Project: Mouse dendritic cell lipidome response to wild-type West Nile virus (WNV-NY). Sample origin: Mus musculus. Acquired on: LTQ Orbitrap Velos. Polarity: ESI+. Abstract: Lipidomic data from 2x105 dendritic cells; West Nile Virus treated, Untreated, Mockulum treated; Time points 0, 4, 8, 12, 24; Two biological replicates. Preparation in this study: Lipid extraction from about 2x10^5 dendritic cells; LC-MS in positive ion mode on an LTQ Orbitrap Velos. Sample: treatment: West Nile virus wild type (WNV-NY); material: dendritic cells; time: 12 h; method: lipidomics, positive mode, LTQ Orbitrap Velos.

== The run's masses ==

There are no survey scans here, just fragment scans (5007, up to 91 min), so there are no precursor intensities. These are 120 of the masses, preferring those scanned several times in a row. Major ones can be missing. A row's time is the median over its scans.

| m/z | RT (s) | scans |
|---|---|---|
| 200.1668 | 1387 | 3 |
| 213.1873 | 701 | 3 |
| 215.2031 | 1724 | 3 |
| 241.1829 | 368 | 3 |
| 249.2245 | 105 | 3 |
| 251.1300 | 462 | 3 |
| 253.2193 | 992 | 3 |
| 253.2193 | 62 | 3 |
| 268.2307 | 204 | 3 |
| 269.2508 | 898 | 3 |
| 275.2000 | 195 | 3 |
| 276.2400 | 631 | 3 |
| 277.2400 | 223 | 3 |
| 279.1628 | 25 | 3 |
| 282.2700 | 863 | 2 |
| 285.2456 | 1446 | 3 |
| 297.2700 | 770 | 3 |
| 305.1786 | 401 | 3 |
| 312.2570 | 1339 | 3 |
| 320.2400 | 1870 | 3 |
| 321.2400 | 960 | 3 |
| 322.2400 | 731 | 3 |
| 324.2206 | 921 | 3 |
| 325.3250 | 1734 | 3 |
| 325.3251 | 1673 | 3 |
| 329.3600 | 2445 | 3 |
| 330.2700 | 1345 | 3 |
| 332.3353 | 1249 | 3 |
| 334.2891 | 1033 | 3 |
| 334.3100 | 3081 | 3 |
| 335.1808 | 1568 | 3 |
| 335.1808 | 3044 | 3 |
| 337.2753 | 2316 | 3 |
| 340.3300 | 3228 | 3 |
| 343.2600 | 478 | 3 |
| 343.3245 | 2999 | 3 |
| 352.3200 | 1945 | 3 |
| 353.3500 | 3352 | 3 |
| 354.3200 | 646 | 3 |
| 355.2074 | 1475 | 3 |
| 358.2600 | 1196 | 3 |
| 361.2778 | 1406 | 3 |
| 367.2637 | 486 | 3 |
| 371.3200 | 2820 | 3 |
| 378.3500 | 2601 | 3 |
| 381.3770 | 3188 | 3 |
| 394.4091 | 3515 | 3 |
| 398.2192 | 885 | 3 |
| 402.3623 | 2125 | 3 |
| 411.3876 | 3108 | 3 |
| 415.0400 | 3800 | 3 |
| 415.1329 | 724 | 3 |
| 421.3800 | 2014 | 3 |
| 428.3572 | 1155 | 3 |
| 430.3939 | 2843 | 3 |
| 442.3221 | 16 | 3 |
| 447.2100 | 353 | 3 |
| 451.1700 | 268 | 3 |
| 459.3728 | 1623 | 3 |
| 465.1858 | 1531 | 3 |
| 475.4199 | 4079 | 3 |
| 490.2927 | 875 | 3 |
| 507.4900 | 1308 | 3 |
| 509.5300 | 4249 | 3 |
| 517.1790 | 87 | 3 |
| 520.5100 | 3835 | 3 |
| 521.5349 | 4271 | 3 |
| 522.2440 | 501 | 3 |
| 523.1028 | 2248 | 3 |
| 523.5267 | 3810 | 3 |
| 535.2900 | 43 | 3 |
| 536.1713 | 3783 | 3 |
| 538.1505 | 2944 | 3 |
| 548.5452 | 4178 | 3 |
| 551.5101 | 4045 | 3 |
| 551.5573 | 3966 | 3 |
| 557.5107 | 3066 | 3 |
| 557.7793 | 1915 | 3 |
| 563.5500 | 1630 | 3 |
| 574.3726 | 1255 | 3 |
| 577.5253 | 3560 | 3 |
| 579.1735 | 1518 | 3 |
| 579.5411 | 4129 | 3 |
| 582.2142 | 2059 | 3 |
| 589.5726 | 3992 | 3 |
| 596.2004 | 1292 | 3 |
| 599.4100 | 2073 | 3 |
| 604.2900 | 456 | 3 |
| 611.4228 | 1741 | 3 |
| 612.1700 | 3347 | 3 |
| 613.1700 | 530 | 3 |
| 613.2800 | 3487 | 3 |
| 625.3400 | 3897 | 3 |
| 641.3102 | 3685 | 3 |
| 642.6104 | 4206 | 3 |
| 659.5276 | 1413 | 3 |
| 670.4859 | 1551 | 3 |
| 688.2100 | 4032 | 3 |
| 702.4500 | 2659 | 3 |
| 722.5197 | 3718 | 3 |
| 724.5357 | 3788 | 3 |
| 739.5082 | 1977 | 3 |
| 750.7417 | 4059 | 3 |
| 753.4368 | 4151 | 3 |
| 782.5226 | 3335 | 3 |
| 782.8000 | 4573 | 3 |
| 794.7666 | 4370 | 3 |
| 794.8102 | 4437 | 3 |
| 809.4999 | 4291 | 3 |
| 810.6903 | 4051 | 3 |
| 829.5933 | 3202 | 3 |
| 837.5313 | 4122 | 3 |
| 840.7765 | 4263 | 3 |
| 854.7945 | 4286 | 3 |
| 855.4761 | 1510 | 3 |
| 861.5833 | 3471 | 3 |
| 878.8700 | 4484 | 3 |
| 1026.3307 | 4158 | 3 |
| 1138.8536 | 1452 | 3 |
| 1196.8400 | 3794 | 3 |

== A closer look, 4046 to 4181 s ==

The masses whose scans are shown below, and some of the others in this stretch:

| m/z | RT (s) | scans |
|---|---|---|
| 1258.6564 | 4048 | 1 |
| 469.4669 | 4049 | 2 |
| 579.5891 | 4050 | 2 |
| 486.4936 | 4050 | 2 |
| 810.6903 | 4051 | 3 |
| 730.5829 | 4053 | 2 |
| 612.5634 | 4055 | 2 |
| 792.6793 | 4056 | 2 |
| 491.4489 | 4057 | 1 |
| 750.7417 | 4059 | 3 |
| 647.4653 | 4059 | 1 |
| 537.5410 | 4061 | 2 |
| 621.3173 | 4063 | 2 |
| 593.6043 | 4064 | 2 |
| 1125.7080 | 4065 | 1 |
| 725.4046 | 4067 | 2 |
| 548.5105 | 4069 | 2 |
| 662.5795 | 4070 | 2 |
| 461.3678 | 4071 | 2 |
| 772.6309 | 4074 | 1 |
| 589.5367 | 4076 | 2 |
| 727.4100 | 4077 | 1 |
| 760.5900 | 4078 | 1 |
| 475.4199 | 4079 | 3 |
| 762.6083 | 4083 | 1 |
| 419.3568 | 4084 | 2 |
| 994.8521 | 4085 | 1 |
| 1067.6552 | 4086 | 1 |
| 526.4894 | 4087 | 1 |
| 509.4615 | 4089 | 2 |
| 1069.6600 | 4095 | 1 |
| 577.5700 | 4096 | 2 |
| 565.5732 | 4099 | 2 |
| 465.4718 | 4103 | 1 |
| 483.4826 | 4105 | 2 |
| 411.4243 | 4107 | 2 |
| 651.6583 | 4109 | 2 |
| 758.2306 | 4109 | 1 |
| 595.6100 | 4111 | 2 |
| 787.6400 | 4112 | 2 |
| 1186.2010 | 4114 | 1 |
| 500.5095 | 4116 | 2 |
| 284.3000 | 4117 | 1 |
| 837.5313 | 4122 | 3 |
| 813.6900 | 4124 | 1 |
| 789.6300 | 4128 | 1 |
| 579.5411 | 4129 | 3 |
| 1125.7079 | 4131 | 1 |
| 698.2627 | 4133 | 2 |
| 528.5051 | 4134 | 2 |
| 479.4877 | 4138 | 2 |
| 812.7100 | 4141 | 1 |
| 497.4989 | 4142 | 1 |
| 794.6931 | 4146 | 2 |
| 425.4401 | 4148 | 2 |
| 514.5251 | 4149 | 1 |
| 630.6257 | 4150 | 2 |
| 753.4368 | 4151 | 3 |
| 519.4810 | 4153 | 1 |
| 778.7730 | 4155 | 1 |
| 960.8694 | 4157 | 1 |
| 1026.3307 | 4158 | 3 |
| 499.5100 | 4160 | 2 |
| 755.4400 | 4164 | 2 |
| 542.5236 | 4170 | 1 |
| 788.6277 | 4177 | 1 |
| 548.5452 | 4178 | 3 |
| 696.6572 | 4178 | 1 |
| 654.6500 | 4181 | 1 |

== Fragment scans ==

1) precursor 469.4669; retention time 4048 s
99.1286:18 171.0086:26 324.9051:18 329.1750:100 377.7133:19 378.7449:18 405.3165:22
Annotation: Ion formula probably C30H61O3+. This scan alone may not settle the call.

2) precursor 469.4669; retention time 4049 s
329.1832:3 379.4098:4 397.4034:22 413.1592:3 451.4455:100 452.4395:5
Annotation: Ion formula probably C30H61O3+. This scan alone may not settle the call.

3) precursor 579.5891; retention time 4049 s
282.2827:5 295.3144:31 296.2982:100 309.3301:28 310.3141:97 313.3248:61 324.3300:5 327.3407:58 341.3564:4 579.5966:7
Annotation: [M+H]+ of C37H74N2O2; a weak lead is N-[2-(heptadecanoylamino)ethyl]octadecanamide, CCCCCCCCCCCCCCCCCC(=O)NCCNC(=O)CCCCCCCCCCCCCCCC or something close to it. Confidence 0.66. Likely class: Fatty Acyls.
Peak formulas, by exact mass: 282.2827: C18H36NO+; 295.3144: C19H39N2+; 296.2982: C19H38NO+; 309.3301: C20H41N2+; 310.3141: C20H40NO+; 313.3248: C19H41N2O+; 324.3300: C21H42NO+; 327.3407: C20H43N2O+; 341.3564: C21H45N2O+

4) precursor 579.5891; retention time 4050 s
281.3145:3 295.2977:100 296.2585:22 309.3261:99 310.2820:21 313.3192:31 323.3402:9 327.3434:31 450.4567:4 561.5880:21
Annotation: The ion is C37H75N2O2+. This scan alone may not settle the call.

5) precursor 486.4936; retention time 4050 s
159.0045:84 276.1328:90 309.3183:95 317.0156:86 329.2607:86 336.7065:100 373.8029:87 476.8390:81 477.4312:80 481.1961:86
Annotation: Ion formula probably C30H64NO3+. This scan alone may not settle the call.

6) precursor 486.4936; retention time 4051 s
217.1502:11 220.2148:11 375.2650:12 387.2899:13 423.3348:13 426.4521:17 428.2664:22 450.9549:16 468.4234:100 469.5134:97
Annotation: Ion formula probably C30H64NO3+. This scan alone may not settle the call.

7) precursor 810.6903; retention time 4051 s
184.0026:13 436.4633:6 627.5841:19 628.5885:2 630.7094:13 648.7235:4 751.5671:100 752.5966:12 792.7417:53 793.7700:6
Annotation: Ion formula probably C48H92NO8+. This scan alone may not settle the call. Much of the strong signal is not assigned to this ion.

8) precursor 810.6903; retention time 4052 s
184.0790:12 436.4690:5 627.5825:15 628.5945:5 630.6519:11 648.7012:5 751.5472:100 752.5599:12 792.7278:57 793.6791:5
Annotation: Ion formula probably C48H92NO8+. This scan alone may not settle the call. Much of the strong signal is not assigned to this ion.

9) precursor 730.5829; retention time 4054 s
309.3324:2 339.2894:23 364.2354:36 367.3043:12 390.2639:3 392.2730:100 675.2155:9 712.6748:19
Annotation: Ion formula probably C41H81NO7P+. Confidence 0.57.
Peak formulas, by exact mass: 339.2894: C21H39O3+

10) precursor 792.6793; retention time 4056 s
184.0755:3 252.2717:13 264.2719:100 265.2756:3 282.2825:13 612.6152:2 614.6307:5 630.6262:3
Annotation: Probably HexCer 42:2;O2, C48H91NO8, as [M+H-H2O]+. Confidence 0.82.
Peak formulas, by exact mass: 252.2717: C17H34N+; 264.2719: C18H34N+; 282.2825: C18H36NO+; 614.6307: C42H80NO+

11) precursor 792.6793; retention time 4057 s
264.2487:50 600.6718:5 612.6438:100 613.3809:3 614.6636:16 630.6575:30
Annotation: Probably HexCer 42:2;O2, C48H91NO8, as [M+H-H2O]+. This scan alone may not settle the call. Confidence 0.76.
Peak formulas, by exact mass: 612.6438: C43H82N+; 614.6636: C43H84N+; 630.6575: C43H84NO+

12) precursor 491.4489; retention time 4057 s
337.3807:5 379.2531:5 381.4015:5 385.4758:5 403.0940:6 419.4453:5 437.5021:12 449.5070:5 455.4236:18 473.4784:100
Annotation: Ion formula probably C30H60NaO3+. Another ion of the same compound would help confirm this.

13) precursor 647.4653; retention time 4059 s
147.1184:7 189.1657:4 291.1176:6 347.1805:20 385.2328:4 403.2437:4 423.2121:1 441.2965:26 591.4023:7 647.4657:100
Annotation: [M+H]+ of C42H63O3P; a weak lead is Irgafos 168, CC(C)(C)c1ccc(OP(Oc2ccc(C(C)(C)C)cc2C(C)(C)C)Oc2ccc(C(C)(C)C)cc2C(C)(C)C)c(C(C)(C)C)c1 or something close to it. Confidence 0.61. Likely class: Benzene and substituted derivatives.
Chance of each structure for C42H63O3P [M+H]+: Irgafos 168, CC(C)(C)c1ccc(OP(Oc2ccc(C(C)(C)C)cc2C(C)(C)C)Oc2ccc(C(C)(C)C)cc2C(C)(C)C)c(C(C)(C)C)c1 0.31; tris(3,5-ditert-butylphenyl) phosphite, CC(C)(C)c1cc(OP(Oc2cc(C(C)(C)C)cc(C(C)(C)C)c2)Oc2cc(C(C)(C)C)cc(C(C)(C)C)c2)cc(C(C)(C)C)c1 0.04; none of these 0.65
Peak formulas, by exact mass: 147.1184: C11H15+; 189.1657: C14H21+; 403.2437: C24H36O3P+; 423.2121: C26H32O3P+; 591.4023: C38H56O3P+ (loss of C4H8); 647.4657: C42H64O3P+ (precursor)

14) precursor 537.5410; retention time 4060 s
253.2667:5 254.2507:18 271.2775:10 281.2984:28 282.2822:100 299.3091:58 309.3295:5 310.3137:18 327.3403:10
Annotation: C34H69N2O2+; most likely C34H68N2O2 as [M+H]+. No structure assigned. Confidence 0.99. Likely class: Fatty Acyls.
Peak formulas, by exact mass: 253.2667: C16H33N2+; 254.2507: C16H32NO+; 271.2775: C16H35N2O+; 281.2984: C18H37N2+; 282.2822: C18H36NO+; 299.3091: C18H39N2O+; 309.3295: C20H41N2+; 310.3137: C20H40NO+; 327.3403: C20H43N2O+

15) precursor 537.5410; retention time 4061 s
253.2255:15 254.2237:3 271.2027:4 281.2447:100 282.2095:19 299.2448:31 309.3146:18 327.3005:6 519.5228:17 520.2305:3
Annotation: The ion is C34H69N2O2+. This scan alone may not settle the call. Much of the strong signal is not assigned to this ion.

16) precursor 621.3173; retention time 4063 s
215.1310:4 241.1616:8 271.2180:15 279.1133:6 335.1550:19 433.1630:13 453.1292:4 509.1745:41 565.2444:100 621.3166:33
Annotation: The ion is C33H51O7P2+. This scan alone may not settle the call.

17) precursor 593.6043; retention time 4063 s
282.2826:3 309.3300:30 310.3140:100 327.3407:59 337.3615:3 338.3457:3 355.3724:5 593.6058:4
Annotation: [M+H]+ of C38H76N2O2; probably CCCCCCCCCCCCCCCCCC(=O)NCCNC(=O)CCCCCCCCCCCCCCCCC or a near isomer. Confidence 0.75. Likely class: Fatty Acyls.
Peak formulas, by exact mass: 309.3300: C20H41N2+; 310.3140: C20H40NO+; 327.3407: C20H43N2O+; 355.3724: C22H47N2O+; 593.6058: C38H77N2O2+ (precursor)

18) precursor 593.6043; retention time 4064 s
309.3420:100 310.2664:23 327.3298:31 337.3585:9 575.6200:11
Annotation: [M+H]+ of C38H76N2O2; probably CCCCCCCCCCCCCCCCCC(=O)NCCNC(=O)CCCCCCCCCCCCCCCCC or a near isomer. Confidence 0.71. Likely class: Fatty Acyls. This scan alone may not settle the call.
Peak formulas, by exact mass: 327.3298: C21H43O2+; 337.3585: C22H45N2+

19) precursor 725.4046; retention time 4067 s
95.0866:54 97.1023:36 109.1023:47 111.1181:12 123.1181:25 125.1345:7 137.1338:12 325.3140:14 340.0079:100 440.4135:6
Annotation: Small ions: 125.1345 C9H17+, 111.1181 C8H15+, 97.1023 C7H13+. Formula: undetermined. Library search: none.

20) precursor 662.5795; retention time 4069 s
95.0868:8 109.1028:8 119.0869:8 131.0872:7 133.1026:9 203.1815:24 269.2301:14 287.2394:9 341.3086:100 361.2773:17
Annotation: Ion formula probably C41H76NO5+.
Peak formulas, by exact mass: 95.0868: C7H11+; 109.1028: C8H13+; 119.0869: C9H11+; 131.0872: C10H11+; 133.1026: C10H13+; 203.1815: C15H23+; 269.2301: C20H29+; 287.2394: C20H31O+; 341.3086: C21H41O3+; 361.2773: C23H37O3+

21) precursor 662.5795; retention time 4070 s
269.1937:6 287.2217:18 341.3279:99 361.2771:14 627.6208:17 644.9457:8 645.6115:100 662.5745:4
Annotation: Ion formula probably C41H76NO5+. Confidence 0.83. Likely class: Glycerolipids.
Peak formulas, by exact mass: 269.1937: C19H25O+; 287.2217: C16H31O4+; 341.3279: C25H41+; 361.2771: C23H37O3+; 662.5745: C41H76NO5+ (precursor)

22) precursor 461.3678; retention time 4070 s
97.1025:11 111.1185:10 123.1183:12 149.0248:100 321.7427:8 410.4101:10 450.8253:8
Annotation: C29H49O4+; most likely C29H48O4 as [M+H]+. No structure assigned. Confidence 0.87. Likely class: Benzene and substituted derivatives.
Chance of each structure for C29H48O4 [M+H]+: 1-O-decyl 2-O-undecyl benzene-1,2-dicarboxylate, CCCCCCCCCCCOC(=O)c1ccccc1C(=O)OCCCCCCCCCC 0.19; 2-henicosoxycarbonylbenzoic acid, CCCCCCCCCCCCCCCCCCCCCOC(=O)c1ccccc1C(=O)O 0.07; 1-O-decyl 2-O-(9-methyldecyl) benzene-1,2-dicarboxylate, CCCCCCCCCCOC(=O)c1ccccc1C(=O)OCCCCCCCCC(C)C 0.03; none of these 0.71
Peak formulas, by exact mass: 97.1025: C7H13+; 111.1185: C8H15+; 123.1183: C9H15+; 149.0248: C8H5O3+

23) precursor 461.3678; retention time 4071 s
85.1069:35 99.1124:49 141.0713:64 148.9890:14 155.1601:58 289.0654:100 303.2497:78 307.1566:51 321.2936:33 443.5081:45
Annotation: The ion is C29H49O4+. This scan alone may not settle the call. Much of the strong signal is not assigned to this ion.

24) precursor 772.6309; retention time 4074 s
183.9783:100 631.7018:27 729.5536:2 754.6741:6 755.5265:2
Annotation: Ion formula probably C44H87NO7P+. Confidence 0.71. Likely class: Glycerophospholipids. This scan alone may not settle the call.

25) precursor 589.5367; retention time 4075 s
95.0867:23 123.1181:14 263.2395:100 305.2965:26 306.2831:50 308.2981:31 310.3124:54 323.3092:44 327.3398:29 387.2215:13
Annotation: Ranked ion formulas (unconfirmed): C37H69N2O3+, score 0.10. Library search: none.

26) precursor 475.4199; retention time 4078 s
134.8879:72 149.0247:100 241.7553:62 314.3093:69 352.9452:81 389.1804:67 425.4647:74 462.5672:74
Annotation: Ion formula probably C31H55O3+. This scan alone may not settle the call.

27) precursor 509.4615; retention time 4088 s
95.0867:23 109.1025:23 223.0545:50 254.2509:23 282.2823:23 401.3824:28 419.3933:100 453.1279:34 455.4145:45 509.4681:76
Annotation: The ion is C32H61O4+. Confidence 0.92.
Peak formulas, by exact mass: 95.0867: C7H11+; 109.1025: C8H13+; 419.3933: C28H51O2+ (loss of C4H10O2); 455.4145: C28H55O4+ (loss of C4H6)

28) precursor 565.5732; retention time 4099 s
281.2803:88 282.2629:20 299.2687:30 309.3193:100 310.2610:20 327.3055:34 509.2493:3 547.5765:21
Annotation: The ion is C36H73N2O2+. This scan alone may not settle the call.

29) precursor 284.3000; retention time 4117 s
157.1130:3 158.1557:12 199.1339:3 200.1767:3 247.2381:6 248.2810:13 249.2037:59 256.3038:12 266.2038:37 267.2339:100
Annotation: Neutral losses: CO to 256.3038, 2 H2O to 248.2810. Formula: undetermined. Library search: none.

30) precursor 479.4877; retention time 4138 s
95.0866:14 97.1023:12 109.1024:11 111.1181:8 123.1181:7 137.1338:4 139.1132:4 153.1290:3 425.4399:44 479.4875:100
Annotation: Ion formula probably C32H63O2+. Confidence 0.58.
Peak formulas, by exact mass: 95.0866: C7H11+; 97.1023: C7H13+; 109.1024: C8H13+; 111.1181: C8H15+; 123.1181: C9H15+; 137.1338: C10H17+; 139.1132: C9H15O+; 153.1290: C10H17O+; 425.4399: C28H57O2+ (loss of C4H6); 479.4875: C32H63O2+ (precursor)

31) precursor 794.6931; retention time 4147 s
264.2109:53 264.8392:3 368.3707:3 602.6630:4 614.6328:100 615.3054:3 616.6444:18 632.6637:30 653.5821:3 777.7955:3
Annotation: C48H92NO7+; most likely C48H93NO8 as [M+H-H2O]+. No structure assigned. Confidence 0.92. Likely class: Sphingolipids. This scan alone may not settle the call.
Peak formulas, by exact mass: 602.6630: C42H84N+; 614.6328: C42H80NO+; 616.6444: C42H82NO+

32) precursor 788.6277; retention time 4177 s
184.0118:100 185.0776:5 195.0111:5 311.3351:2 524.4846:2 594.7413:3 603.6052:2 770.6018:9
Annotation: Ion formula probably C44H87NO8P+. This scan alone may not settle the call.

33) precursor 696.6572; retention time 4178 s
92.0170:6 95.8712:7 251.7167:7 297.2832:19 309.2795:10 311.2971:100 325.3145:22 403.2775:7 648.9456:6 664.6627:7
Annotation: The ion is C43H86NO5+. Confidence 0.99.
Chance of each structure: 2-hydroxyethyl-methyl-bis(2-octadecanoyloxyethyl)azanium, CCCCCCCCCCCCCCCCCC(=O)OCC[N+](C)(CCO)CCOC(=O)CCCCCCCCCCCCCCCCC as [M]+ 0.28; CCCCCCCCCCCCCCCCCC(=O)OCCN(CCCO)CCOC(=O)CCCCCCCCCCCCCCCCC as [M+H]+ 0.06; none of these 0.66
Peak formulas, by exact mass: 297.2832: C19H37O2+; 309.2795: C20H37O2+; 311.2971: C20H39O2+; 325.3145: C21H41O2+

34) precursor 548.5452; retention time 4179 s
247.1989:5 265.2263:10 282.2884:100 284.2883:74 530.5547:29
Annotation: Ion formula probably C36H70NO2+. Much of the strong signal is not assigned to this ion.

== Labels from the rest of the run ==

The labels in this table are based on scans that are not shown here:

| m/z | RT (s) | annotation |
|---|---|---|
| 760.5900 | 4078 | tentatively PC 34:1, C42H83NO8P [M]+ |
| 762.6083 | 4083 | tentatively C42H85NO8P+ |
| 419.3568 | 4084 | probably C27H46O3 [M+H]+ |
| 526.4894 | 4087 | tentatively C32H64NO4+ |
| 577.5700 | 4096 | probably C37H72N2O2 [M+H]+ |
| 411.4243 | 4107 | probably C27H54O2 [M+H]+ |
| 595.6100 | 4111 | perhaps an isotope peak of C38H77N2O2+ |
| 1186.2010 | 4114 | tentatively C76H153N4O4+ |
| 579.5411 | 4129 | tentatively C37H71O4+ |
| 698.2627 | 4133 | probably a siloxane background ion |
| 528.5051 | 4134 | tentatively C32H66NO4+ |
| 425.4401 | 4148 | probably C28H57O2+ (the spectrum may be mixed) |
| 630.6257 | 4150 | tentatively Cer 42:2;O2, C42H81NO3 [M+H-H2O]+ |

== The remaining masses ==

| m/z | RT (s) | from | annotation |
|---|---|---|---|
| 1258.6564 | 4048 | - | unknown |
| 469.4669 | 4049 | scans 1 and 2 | tentatively C30H61O3+ |
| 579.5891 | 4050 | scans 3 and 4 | tentatively N-[2-(heptadecanoylamino)ethyl]octadecanamide or an isomer, C37H74N2O2 [M+H]+, usually a lab contaminant |
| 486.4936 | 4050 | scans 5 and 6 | tentatively C30H64NO3+ |
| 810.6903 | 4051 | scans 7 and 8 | tentatively C48H92NO8+ (the spectrum may be mixed) |
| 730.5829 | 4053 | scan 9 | tentatively C41H81NO7P+ |
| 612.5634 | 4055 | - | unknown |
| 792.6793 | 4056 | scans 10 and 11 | likely HexCer 42:2;O2, C48H91NO8 [M+H-H2O]+ |
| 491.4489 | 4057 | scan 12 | tentatively C30H60NaO3+ |
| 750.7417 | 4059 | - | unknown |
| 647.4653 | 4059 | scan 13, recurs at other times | tentatively Irgafos 168 or an isomer, C42H63O3P [M+H]+, usually a lab contaminant (perhaps background, or a peak's tail) |
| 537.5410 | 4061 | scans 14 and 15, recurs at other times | probably C34H68N2O2 [M+H]+ (perhaps background, or a peak's tail) |
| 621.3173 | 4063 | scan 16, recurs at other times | probably C33H51O7P2+ (perhaps background, or a peak's tail) |
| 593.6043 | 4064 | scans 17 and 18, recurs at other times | likely CCCCCCCCCCCCCCCCCC(=O)NCCNC(=O)CCCCCCCCCCCCCCCCC or an isomer, C38H76N2O2 [M+H]+, usually a lab contaminant (perhaps background, or a peak's tail) |
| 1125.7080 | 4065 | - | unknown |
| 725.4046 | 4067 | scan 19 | unknown |
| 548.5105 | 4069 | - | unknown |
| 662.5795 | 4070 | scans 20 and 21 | tentatively C41H76NO5+ |
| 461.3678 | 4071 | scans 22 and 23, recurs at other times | probably C29H48O4 [M+H]+ (perhaps background, or a peak's tail) |
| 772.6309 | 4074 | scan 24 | tentatively C44H87NO7P+ |
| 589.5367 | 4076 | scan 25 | unknown |
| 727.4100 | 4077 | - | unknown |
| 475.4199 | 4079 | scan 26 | tentatively C31H55O3+ |
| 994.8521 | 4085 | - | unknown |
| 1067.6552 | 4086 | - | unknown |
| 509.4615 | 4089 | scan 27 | C32H61O4+ |
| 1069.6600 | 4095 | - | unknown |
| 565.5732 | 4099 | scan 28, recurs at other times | probably C36H73N2O2+ (perhaps background, or a peak's tail) |
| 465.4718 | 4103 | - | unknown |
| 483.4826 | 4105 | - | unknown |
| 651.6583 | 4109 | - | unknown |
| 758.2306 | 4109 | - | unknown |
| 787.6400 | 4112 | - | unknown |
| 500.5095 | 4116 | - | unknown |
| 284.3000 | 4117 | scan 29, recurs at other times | unknown (perhaps background, or a peak's tail) |
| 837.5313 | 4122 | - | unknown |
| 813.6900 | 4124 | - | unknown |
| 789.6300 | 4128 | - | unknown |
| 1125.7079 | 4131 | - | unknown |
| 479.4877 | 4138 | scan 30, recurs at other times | tentatively C32H63O2+ (perhaps background, or a peak's tail) |
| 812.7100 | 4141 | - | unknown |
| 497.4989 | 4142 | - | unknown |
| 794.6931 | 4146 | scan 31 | probably C48H93NO8 [M+H-H2O]+ |
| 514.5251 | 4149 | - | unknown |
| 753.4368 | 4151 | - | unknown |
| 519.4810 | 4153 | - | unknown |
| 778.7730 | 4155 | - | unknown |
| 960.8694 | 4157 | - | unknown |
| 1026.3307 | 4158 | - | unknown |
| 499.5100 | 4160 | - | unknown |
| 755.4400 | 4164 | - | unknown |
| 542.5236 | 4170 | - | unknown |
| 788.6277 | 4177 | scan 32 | tentatively C44H87NO8P+ |
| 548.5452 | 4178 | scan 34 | tentatively C36H70NO2+ (the spectrum may be mixed) |
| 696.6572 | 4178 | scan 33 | C43H86NO5+ |
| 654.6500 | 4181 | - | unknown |